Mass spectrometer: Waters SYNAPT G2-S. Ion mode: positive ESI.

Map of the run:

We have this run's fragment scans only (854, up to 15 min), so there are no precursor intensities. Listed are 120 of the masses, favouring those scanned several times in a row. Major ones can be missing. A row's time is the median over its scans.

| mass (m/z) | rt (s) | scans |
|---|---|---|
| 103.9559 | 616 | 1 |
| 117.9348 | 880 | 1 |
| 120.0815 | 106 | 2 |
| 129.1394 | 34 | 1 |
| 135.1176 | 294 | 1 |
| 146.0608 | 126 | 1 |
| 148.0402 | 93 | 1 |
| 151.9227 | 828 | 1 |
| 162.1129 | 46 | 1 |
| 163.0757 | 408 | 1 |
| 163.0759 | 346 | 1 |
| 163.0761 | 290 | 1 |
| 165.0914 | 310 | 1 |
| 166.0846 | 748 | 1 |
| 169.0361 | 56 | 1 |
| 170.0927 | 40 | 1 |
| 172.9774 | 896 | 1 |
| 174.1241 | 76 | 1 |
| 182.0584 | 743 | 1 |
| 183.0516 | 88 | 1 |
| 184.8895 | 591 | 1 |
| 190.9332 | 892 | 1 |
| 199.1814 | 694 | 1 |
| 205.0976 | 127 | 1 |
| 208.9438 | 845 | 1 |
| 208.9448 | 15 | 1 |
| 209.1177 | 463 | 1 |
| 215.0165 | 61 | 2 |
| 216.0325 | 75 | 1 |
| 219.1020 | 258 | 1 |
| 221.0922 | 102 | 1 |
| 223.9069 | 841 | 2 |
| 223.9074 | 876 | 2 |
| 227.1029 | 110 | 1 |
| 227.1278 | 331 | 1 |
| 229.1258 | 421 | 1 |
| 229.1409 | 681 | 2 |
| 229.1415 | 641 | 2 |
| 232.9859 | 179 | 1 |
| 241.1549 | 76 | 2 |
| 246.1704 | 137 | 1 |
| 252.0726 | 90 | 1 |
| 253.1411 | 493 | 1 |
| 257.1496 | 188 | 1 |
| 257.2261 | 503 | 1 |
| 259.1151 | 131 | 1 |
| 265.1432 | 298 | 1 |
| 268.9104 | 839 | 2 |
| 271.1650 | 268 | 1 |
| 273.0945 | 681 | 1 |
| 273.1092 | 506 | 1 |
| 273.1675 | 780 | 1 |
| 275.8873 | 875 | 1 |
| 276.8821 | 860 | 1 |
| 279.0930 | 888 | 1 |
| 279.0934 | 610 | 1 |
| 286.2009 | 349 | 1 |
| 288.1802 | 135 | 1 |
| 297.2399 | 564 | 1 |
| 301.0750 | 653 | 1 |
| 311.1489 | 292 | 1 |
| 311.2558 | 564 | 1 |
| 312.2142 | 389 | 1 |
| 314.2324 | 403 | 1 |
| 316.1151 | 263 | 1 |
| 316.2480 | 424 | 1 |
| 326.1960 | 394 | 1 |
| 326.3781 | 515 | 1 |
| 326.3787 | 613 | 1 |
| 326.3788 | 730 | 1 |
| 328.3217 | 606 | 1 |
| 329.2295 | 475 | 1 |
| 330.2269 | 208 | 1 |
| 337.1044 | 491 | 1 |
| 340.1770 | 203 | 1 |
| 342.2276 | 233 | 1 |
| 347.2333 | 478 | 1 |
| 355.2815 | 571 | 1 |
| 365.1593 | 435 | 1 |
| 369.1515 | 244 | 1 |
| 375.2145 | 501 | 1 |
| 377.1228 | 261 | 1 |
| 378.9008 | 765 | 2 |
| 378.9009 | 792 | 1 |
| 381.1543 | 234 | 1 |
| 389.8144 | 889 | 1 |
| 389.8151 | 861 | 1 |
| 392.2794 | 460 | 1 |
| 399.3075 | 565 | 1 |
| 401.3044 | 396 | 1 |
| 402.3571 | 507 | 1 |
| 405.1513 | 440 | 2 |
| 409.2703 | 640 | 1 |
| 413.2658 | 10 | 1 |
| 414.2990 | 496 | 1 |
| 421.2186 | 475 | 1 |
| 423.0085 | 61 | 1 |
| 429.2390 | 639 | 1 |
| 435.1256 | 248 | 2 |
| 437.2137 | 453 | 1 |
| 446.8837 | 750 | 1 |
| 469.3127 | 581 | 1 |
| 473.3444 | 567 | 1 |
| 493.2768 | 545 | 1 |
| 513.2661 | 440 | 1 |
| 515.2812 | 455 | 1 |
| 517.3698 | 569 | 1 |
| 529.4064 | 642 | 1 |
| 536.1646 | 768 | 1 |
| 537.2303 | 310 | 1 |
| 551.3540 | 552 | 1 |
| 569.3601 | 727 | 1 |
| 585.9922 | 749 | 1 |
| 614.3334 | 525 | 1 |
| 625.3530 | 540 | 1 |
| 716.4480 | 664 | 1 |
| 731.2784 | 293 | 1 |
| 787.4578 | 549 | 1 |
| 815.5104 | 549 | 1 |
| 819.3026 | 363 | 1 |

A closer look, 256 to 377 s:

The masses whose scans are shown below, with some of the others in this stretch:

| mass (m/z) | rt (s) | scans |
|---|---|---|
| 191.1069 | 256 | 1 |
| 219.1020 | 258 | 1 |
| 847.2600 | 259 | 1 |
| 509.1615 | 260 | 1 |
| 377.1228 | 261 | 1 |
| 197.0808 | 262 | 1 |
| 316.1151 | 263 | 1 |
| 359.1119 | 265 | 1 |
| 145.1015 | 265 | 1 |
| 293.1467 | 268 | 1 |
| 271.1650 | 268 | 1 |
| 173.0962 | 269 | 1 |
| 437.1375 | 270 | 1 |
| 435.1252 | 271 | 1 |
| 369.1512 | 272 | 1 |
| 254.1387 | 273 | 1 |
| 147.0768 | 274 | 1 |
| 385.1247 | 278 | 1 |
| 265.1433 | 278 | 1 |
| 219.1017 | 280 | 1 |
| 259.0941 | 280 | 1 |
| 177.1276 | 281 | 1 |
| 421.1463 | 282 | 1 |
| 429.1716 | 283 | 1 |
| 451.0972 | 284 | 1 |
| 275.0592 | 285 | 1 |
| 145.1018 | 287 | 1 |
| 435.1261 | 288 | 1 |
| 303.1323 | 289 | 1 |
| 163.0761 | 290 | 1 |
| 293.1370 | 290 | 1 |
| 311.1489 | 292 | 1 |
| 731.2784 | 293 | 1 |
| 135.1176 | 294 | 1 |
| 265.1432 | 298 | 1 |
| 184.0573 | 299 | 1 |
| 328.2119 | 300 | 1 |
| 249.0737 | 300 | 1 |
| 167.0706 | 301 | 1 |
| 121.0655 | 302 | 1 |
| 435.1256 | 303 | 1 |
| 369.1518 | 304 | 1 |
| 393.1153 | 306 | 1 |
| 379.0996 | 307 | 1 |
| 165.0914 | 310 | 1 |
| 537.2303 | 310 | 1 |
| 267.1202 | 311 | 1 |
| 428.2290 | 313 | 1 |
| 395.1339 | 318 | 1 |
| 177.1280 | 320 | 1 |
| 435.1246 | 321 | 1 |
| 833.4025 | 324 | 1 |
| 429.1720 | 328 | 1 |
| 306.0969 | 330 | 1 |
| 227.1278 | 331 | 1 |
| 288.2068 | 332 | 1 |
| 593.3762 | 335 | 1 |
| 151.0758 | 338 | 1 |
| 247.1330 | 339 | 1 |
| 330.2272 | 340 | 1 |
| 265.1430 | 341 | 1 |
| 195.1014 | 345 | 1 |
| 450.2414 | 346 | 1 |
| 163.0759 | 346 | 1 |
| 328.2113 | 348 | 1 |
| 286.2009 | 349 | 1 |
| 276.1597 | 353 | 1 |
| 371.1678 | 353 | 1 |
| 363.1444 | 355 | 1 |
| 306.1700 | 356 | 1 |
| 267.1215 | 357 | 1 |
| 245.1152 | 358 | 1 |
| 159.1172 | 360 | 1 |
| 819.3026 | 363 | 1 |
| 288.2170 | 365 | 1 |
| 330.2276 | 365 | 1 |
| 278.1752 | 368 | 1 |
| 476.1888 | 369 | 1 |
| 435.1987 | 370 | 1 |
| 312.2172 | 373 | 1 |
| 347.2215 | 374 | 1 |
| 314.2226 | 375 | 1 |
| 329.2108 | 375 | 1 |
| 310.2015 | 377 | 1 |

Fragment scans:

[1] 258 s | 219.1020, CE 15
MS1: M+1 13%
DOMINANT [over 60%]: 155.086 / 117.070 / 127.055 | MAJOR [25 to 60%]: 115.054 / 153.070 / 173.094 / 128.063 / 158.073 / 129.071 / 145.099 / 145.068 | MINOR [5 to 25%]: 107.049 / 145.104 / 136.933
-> Likely formula C13H14O3 ([M+H]+, ion C13H15O3+). (p = 0.94).
Annotated peaks:
- 107.049 = C7H7O+
- 115.054 = C9H7+
- 117.070 = C9H9+
- 127.055 = C10H7+ loss of C3H8O3
- 129.071 = C10H9+ loss of C3H6O3
- 153.070 = C12H9+
- 155.086 = C12H11+ loss of CH2O2 + H2O

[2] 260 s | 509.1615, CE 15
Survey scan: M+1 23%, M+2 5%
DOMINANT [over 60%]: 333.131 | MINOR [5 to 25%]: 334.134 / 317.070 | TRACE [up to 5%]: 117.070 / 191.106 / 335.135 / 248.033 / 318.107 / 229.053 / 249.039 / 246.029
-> Tentative composition C22H30NaO12+. (p = 0.85).
Annotated peaks:
- 117.070 = C9H9+
- 317.070 = C9H17O12+
- 333.131 = C16H22NaO6+

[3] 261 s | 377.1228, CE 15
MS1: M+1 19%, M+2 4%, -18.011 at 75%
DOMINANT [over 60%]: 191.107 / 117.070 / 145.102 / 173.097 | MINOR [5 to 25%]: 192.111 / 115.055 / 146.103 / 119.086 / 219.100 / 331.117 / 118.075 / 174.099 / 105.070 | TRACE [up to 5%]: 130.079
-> Tentative composition C19H21O8+. This ion alone may not settle the call. (p = 0.74).
Annotated peaks:
- 105.070 = C8H9+
- 115.055 = C9H7+
- 117.070 = C9H9+
- 119.086 = C9H11+
- 145.102 = C11H13+
- 173.097 = C12H13O+
- 191.107 = C12H15O2+
- 219.100 = C13H15O3+
- 331.117 = C18H19O6+ loss of CH2O2

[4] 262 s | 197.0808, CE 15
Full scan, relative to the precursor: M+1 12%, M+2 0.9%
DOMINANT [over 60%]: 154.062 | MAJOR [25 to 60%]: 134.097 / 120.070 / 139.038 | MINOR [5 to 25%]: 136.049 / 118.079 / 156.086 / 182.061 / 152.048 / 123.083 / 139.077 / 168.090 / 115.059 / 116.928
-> Ion formula C10H13O4+; adduct and structure open. Much of the strong signal is not assigned to this ion.

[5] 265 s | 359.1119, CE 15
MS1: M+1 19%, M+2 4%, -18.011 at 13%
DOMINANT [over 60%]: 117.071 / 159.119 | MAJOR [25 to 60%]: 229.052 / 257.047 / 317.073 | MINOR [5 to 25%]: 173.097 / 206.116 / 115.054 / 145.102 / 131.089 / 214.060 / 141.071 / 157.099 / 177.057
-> Tentative composition C19H19O7+. (p = 0.54).
Annotated peaks:
- 115.054 = C9H7+
- 117.071 = C9H9+
- 141.071 = C11H9+
- 145.102 = C11H13+
- 173.097 = C12H13O+
- 257.047 = C14H9O5+

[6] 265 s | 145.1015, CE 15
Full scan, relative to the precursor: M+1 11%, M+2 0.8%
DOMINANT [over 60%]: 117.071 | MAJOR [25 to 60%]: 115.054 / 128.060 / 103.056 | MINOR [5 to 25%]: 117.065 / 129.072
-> Ion formula C11H13+; adduct and structure open. Possibly formed in the source. (p = 0.98).
Annotated peaks:
- 115.054 = C9H7+ loss of C2H6
- 117.071 = C9H9+ loss of C2H4

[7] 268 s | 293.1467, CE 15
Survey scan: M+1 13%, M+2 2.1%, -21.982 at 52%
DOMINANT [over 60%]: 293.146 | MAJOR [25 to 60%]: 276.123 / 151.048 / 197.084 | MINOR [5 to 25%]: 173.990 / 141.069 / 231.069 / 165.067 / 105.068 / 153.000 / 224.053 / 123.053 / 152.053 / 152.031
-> Ion formula C13H22N2NaO4+; adduct and structure open. This scan alone may not settle the call.

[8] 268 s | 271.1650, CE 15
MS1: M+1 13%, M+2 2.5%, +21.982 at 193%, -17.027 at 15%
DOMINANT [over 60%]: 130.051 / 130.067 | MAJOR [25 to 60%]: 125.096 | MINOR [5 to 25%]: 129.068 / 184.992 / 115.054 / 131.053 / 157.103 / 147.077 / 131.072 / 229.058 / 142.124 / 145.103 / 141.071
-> Tentative composition C13H23N2O4+.

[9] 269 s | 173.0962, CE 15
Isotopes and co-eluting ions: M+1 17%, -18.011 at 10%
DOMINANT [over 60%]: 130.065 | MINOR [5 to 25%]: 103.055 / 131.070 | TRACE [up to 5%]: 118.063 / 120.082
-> Ion formula C12H13O+; adduct and structure open. This ion alone may not settle the call. Much of the strong signal is not assigned to this ion.

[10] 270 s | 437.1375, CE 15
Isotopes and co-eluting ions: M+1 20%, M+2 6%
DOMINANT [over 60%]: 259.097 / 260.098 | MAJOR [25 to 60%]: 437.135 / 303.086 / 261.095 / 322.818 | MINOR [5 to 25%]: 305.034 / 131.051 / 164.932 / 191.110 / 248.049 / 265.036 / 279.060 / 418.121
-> Unassigned.

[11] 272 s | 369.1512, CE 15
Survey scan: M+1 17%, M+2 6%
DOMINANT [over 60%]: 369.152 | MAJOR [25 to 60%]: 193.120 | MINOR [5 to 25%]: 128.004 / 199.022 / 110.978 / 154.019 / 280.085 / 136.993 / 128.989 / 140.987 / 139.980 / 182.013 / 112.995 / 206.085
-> Tentative composition C16H26NaO8+. This scan alone may not settle the call.

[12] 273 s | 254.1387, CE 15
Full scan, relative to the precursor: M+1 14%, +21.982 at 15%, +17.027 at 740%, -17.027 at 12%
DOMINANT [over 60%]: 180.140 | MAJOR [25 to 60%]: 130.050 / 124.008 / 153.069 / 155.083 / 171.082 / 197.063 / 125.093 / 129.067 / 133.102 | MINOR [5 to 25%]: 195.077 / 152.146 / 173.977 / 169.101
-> Ion formula C13H20NO4+; adduct and structure open. This ion alone may not settle the call. Much of the strong signal is not assigned to this ion.

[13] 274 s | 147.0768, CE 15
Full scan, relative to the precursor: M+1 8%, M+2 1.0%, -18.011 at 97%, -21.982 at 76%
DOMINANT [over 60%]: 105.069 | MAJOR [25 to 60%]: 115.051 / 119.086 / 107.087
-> Tentative composition C5H11N2O3+. This scan alone may not settle the call. Much of the strong signal is not assigned to this ion.

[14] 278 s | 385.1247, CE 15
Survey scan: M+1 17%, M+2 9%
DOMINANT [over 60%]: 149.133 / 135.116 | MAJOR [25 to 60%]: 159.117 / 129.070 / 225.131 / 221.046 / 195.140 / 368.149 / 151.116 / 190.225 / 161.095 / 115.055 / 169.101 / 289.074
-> Small ions: 149.133 C11H17+, 115.055 C9H7+.

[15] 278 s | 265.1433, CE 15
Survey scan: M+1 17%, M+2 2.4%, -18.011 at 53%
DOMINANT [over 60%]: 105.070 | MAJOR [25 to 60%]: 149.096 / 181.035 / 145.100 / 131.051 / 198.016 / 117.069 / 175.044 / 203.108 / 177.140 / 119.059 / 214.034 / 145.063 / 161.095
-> Ion formula C15H21O4+; adduct and structure open. Much of the strong signal is not assigned to this ion.

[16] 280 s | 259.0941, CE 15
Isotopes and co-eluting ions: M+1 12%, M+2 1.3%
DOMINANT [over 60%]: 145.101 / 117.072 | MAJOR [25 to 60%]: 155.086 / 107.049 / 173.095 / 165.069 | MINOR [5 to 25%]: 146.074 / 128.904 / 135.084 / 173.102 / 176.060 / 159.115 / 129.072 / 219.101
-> Ion formula C13H16NaO4+; adduct and structure open. This ion alone may not settle the call. (p = 0.97).
Annotated peaks:
- 107.049 = C7H7O+
- 145.101 = C11H13+
- 155.086 = C12H11+
- 165.069 = C13H9+
- 173.095 = C10H14NaO+ loss of C3H2O3

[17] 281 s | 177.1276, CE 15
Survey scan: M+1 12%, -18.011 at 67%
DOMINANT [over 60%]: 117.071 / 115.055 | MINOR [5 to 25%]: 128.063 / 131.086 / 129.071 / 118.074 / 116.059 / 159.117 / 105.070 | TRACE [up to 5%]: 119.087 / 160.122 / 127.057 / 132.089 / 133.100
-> Ion formula C12H17O+; adduct and structure open. (p = 1.00).
Annotated peaks:
- 105.070 = C8H9+ loss of C4H8O
- 115.055 = C9H7+
- 117.071 = C9H9+ loss of C3H8O
- 119.087 = C9H11+ loss of C3H6O
- 129.071 = C10H9+
- 131.086 = C10H11+ loss of C2H6O
- 159.117 = C12H15+ loss of H2O

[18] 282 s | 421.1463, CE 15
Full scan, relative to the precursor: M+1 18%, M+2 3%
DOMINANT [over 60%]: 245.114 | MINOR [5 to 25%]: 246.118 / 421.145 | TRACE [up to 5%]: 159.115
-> Likely formula C19H26O9 ([M+Na]+, ion C19H26NaO9+). (p = 0.80).
Annotated peaks:
- 245.114 = C13H18NaO3+
- 421.145 = precursor

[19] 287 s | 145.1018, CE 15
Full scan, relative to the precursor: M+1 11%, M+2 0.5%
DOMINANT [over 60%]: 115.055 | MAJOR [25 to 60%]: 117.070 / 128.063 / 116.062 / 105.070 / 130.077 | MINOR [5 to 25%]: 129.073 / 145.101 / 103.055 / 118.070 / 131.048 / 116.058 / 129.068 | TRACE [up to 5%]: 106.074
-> Ion formula C11H13+; adduct and structure open. (p = 0.98).
Annotated peaks:
- 103.055 = C8H7+ loss of C3H6
- 105.070 = C8H9+ loss of C3H4
- 115.055 = C9H7+ loss of C2H6
- 117.070 = C9H9+ loss of C2H4
- 145.101 = precursor

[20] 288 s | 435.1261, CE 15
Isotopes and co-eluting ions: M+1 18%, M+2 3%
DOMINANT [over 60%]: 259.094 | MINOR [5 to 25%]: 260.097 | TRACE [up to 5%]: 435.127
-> Likely formula C19H24O10 ([M+Na]+, ion C19H24NaO10+). This ion alone may not settle the call. (p = 0.89).
Annotated peaks:
- 259.094 = C13H16NaO4+
- 435.127 = precursor

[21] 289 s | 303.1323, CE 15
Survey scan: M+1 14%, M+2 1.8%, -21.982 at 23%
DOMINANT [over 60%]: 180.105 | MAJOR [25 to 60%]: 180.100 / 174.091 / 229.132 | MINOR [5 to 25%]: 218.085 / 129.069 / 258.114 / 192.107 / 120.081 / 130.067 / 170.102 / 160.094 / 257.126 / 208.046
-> Tentative composition C14H20N2NaO4+. This ion alone may not settle the call.

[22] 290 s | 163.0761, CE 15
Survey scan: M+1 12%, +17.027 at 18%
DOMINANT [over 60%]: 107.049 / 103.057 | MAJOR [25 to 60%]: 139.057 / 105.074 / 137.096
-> Tentative composition C10H11O2+.

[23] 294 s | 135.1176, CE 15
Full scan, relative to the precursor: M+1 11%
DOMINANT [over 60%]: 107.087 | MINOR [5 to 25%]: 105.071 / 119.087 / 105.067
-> Tentative composition C10H15+. Possibly formed in the source. Much of the strong signal is not assigned to this ion.

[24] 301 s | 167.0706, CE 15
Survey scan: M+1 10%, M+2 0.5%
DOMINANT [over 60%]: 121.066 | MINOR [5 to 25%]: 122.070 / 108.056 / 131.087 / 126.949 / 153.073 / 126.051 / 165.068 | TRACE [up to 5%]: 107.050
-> Likely formula C9H10O3 ([M+H]+, ion C9H11O3+). (p = 0.96).
Ranked candidates for C9H10O3 [M+H]+:
- 21% 3-Methoxyphenylacetic acid, COc1cccc(CC(=O)O)c1
- 79% something else
Annotated peaks:
- 107.050 = C7H7O+ loss of C2H4O2
- 121.066 = C8H9O+ loss of CH2O2

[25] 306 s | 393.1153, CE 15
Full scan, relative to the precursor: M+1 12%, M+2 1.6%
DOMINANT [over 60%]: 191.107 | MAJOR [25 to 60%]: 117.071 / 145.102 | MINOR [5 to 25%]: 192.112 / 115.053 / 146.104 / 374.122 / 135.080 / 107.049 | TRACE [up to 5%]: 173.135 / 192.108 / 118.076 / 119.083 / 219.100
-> Small ions: 145.102 C11H13+, 117.071 C9H9+.

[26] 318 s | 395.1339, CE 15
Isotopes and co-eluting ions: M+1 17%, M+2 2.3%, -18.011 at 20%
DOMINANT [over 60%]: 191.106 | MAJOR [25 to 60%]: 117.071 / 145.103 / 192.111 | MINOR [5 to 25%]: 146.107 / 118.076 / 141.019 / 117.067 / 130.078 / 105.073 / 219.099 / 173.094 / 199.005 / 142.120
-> Tentative composition C19H23O9+. This scan alone may not settle the call. (p = 0.74).
Annotated peaks:
- 117.071 = C9H9+
- 141.019 = C6H5O4+
- 191.106 = C12H15O2+

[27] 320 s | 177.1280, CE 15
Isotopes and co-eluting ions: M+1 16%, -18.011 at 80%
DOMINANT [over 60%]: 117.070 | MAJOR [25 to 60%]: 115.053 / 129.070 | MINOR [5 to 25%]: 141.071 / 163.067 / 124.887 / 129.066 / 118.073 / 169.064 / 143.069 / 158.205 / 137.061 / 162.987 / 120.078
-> Tentative composition C12H17O+. (p = 0.77).
Annotated peaks:
- 115.053 = C9H7+
- 117.070 = C9H9+ loss of C3H8O
- 129.070 = C10H9+

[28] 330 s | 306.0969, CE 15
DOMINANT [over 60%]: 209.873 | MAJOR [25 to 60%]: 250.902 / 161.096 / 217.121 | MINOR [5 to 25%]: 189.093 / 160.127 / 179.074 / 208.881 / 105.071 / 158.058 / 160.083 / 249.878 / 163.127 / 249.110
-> Small ions: 105.071 C8H9+.

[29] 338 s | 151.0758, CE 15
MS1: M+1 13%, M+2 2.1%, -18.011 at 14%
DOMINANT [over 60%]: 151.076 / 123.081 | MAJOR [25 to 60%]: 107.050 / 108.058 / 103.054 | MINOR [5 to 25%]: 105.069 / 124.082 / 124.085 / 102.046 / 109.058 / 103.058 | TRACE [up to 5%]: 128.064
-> Ion formula C9H11O2+; adduct and structure open. (p = 0.97).
Annotated peaks:
- 103.054 = C8H7+ loss of CH4O2
- 105.069 = C8H9+ loss of CH2O2
- 107.050 = C7H7O+ loss of C2H4O
- 123.081 = C8H11O+ loss of CO
- 151.076 = precursor

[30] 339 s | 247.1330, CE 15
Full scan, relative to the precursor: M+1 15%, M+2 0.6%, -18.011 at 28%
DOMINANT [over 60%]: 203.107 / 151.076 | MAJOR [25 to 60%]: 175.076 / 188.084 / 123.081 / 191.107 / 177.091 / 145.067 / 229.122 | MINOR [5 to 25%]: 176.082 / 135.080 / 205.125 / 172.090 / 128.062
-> Ion formula C15H19O3+; adduct and structure open. (p = 1.00).
Annotated peaks:
- 123.081 = C8H11O+
- 135.080 = C9H11O+
- 151.076 = C9H11O2+ loss of C6H8O
- 175.076 = C11H11O2+ loss of C4H8O
- 177.091 = C11H13O2+ loss of C4H6O
- 191.107 = C12H15O2+ loss of C3H4O
- 203.107 = C13H15O2+ loss of C2H4O
- 229.122 = C15H17O2+ loss of H2O

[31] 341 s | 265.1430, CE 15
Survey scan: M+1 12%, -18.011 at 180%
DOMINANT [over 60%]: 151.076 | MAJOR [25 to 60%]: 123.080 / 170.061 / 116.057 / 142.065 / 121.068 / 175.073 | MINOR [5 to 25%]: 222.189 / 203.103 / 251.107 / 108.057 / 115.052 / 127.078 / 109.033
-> Tentative composition C15H21O4+. Much of the strong signal is not assigned to this ion.

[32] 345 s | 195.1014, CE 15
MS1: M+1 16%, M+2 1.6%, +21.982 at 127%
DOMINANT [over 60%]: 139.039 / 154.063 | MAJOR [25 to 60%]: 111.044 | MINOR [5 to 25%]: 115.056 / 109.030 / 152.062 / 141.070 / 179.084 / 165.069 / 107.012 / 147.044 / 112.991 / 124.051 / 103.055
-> Ion formula C11H15O3+; adduct and structure open. (p = 1.00).
Ranked candidates for C11H14O3 [M+H]+:
- 24% Methoxyeugenol, C=CCc1cc(OC)c(O)c(OC)c1
- 10% 2,5-Dimethoxy-4-(2-propenyl)phenol, C=CCc1cc(OC)c(O)cc1OC
- 6% C=CCc1cc(O)c(OC)c(OC)c1
- 60% something else
Annotated peaks:
- 103.055 = C8H7+ loss of C3H8O3
- 109.030 = C6H5O2+ loss of C5H10O
- 111.044 = C6H7O2+ loss of C5H8O
- 115.056 = C9H7+
- 139.039 = C7H7O3+ loss of C4H8
- 141.070 = C11H9+ loss of 3 H2O
- 147.044 = C9H7O2+

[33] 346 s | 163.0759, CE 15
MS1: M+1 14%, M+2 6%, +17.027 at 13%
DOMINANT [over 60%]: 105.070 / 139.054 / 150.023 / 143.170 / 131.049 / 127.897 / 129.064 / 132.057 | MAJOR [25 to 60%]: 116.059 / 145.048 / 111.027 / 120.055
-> Tentative composition C10H11O2+. This scan alone may not settle the call. Much of the strong signal is not assigned to this ion.

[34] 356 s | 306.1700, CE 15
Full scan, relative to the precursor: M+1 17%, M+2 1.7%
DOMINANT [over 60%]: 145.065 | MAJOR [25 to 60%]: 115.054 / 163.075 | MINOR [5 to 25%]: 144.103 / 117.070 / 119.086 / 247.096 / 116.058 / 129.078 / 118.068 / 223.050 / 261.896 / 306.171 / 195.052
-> Ion formula C17H24NO4+; adduct and structure open. (p = 0.99).
Annotated peaks:
- 115.054 = C9H7+
- 117.070 = C9H9+
- 119.086 = C9H11+
- 144.103 = C7H14NO2+
- 145.065 = C10H9O+
- 163.075 = C10H11O2+
- 247.096 = C14H15O4+ loss of C3H9N
- 306.171 = precursor

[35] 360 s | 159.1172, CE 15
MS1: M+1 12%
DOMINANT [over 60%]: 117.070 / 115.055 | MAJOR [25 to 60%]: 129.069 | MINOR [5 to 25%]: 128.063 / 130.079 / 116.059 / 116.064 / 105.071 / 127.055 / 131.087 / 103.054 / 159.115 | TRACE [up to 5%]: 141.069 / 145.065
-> Ion formula C12H15+; adduct and structure open. (p = 1.00).
Annotated peaks:
- 103.054 = C8H7+ loss of C4H8
- 105.071 = C8H9+ loss of C4H6
- 115.055 = C9H7+ loss of C3H8
- 117.070 = C9H9+ loss of C3H6
- 129.069 = C10H9+ loss of C2H6
- 131.087 = C10H11+ loss of C2H4

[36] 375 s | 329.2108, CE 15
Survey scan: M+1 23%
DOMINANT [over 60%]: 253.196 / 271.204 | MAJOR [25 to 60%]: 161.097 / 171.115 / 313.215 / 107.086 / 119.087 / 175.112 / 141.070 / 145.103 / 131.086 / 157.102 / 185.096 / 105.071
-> Ion formula C21H29O3+; adduct and structure open. This ion alone may not settle the call. (p = 0.96).
Annotated peaks:
- 105.071 = C8H9+
- 107.086 = C8H11+
- 119.087 = C9H11+
- 131.086 = C10H11+
- 141.070 = C11H9+
- 145.103 = C11H13+
- 157.102 = C12H13+
- 161.097 = C11H13O+
- 175.112 = C12H15O+
- 185.096 = C13H13O+
- 253.196 = C19H25+ loss of C2H4O3
- 271.204 = C19H27O+ loss of C2H2O2

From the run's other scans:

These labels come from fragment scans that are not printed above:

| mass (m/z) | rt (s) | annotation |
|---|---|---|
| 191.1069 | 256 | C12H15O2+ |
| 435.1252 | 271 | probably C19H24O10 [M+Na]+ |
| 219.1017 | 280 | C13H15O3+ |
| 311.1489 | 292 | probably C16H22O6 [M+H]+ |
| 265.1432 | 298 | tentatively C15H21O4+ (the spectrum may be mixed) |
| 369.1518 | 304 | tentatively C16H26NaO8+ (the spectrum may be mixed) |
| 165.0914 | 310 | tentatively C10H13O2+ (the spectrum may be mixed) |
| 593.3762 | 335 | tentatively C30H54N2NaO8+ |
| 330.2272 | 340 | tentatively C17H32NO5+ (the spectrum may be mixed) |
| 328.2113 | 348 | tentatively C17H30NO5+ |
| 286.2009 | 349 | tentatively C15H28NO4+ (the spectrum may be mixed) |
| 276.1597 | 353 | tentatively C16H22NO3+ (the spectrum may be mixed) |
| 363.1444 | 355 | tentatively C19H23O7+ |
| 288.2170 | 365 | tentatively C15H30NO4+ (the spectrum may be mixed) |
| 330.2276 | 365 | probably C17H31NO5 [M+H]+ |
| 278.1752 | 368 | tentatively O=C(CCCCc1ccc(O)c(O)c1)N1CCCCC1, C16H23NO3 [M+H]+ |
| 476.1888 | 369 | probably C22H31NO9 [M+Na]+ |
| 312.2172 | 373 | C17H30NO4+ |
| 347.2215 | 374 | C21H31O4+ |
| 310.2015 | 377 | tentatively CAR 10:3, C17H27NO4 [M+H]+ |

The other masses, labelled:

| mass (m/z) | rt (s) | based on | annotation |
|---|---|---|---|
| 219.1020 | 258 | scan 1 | probably C13H14O3 [M+H]+ |
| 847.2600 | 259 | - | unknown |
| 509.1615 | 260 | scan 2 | tentatively C22H30NaO12+ |
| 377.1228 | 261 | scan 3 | tentatively C19H21O8+ |
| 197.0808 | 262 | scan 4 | probably C10H13O4+ (the spectrum may be mixed) |
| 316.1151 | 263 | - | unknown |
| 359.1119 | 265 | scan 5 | tentatively C19H19O7+ |
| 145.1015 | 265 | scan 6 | probably C11H13+ |
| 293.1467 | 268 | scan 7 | probably C13H22N2NaO4+ |
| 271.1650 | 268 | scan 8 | tentatively C13H23N2O4+ |
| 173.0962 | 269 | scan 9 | probably C12H13O+ (the spectrum may be mixed) |
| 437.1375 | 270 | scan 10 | unknown |
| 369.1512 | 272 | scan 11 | tentatively C16H26NaO8+ |
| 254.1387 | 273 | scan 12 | probably C13H20NO4+ (the spectrum may be mixed) |
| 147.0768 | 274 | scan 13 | tentatively C5H11N2O3+ (the spectrum may be mixed) |
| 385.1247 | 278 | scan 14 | unknown |
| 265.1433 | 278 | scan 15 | probably C15H21O4+ (the spectrum may be mixed) |
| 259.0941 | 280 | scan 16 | probably C13H16NaO4+ |
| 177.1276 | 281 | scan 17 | C12H17O+ |
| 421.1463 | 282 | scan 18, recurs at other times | probably C19H26O9 [M+Na]+ (perhaps background, or a peak's tail) |
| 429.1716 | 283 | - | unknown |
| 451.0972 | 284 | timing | probably [M+K]+ of the molecule that gives 435.1261 (C19H24O10) |
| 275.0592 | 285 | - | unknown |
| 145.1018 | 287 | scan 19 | C11H13+ |
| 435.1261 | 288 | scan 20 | probably C19H24O10 [M+Na]+ |
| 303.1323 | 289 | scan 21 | tentatively C14H20N2NaO4+ |
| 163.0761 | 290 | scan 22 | tentatively C10H11O2+ |
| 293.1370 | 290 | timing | probably [M+H-H2O]+ of the molecule that gives 311.1489 (C16H22O6) |
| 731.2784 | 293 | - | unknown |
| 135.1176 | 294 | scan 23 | tentatively C10H15+ (the spectrum may be mixed) |
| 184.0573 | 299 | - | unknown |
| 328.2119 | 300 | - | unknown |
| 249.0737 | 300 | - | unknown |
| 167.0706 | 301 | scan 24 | probably C9H10O3 [M+H]+ |
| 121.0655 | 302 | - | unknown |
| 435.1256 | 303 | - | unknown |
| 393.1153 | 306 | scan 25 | unknown |
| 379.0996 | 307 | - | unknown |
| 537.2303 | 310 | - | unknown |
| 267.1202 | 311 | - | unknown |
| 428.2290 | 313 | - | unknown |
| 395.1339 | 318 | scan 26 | tentatively C19H23O9+ |
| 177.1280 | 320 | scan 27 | tentatively C12H17O+ |
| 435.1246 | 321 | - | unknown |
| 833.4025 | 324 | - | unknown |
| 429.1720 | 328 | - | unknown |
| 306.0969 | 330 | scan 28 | unknown |
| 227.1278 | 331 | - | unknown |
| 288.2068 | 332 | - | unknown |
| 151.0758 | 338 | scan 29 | C9H11O2+ |
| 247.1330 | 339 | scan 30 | C15H19O3+ |
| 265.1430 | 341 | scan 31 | tentatively C15H21O4+ (the spectrum may be mixed) |
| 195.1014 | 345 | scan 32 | C11H15O3+ |
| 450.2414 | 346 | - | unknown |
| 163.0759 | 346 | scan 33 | tentatively C10H11O2+ (the spectrum may be mixed) |
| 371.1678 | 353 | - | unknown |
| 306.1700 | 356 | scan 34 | C17H24NO4+ |
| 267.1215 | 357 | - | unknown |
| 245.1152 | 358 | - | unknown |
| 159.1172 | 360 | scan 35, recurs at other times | C12H15+ (perhaps background, or a peak's tail) |
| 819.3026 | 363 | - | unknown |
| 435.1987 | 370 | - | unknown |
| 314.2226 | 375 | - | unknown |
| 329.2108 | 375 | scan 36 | probably C21H29O3+ |

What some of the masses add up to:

- At 288 s, 2 masses probably come from one molecule, C19H24O10: 435.1261 [M+Na]+ and 451.0972 [M+K]+.
- At 292 s, 2 masses probably come from one molecule, C16H22O6: 311.1489 [M+H]+ and 293.1370 [M+H-H2O]+.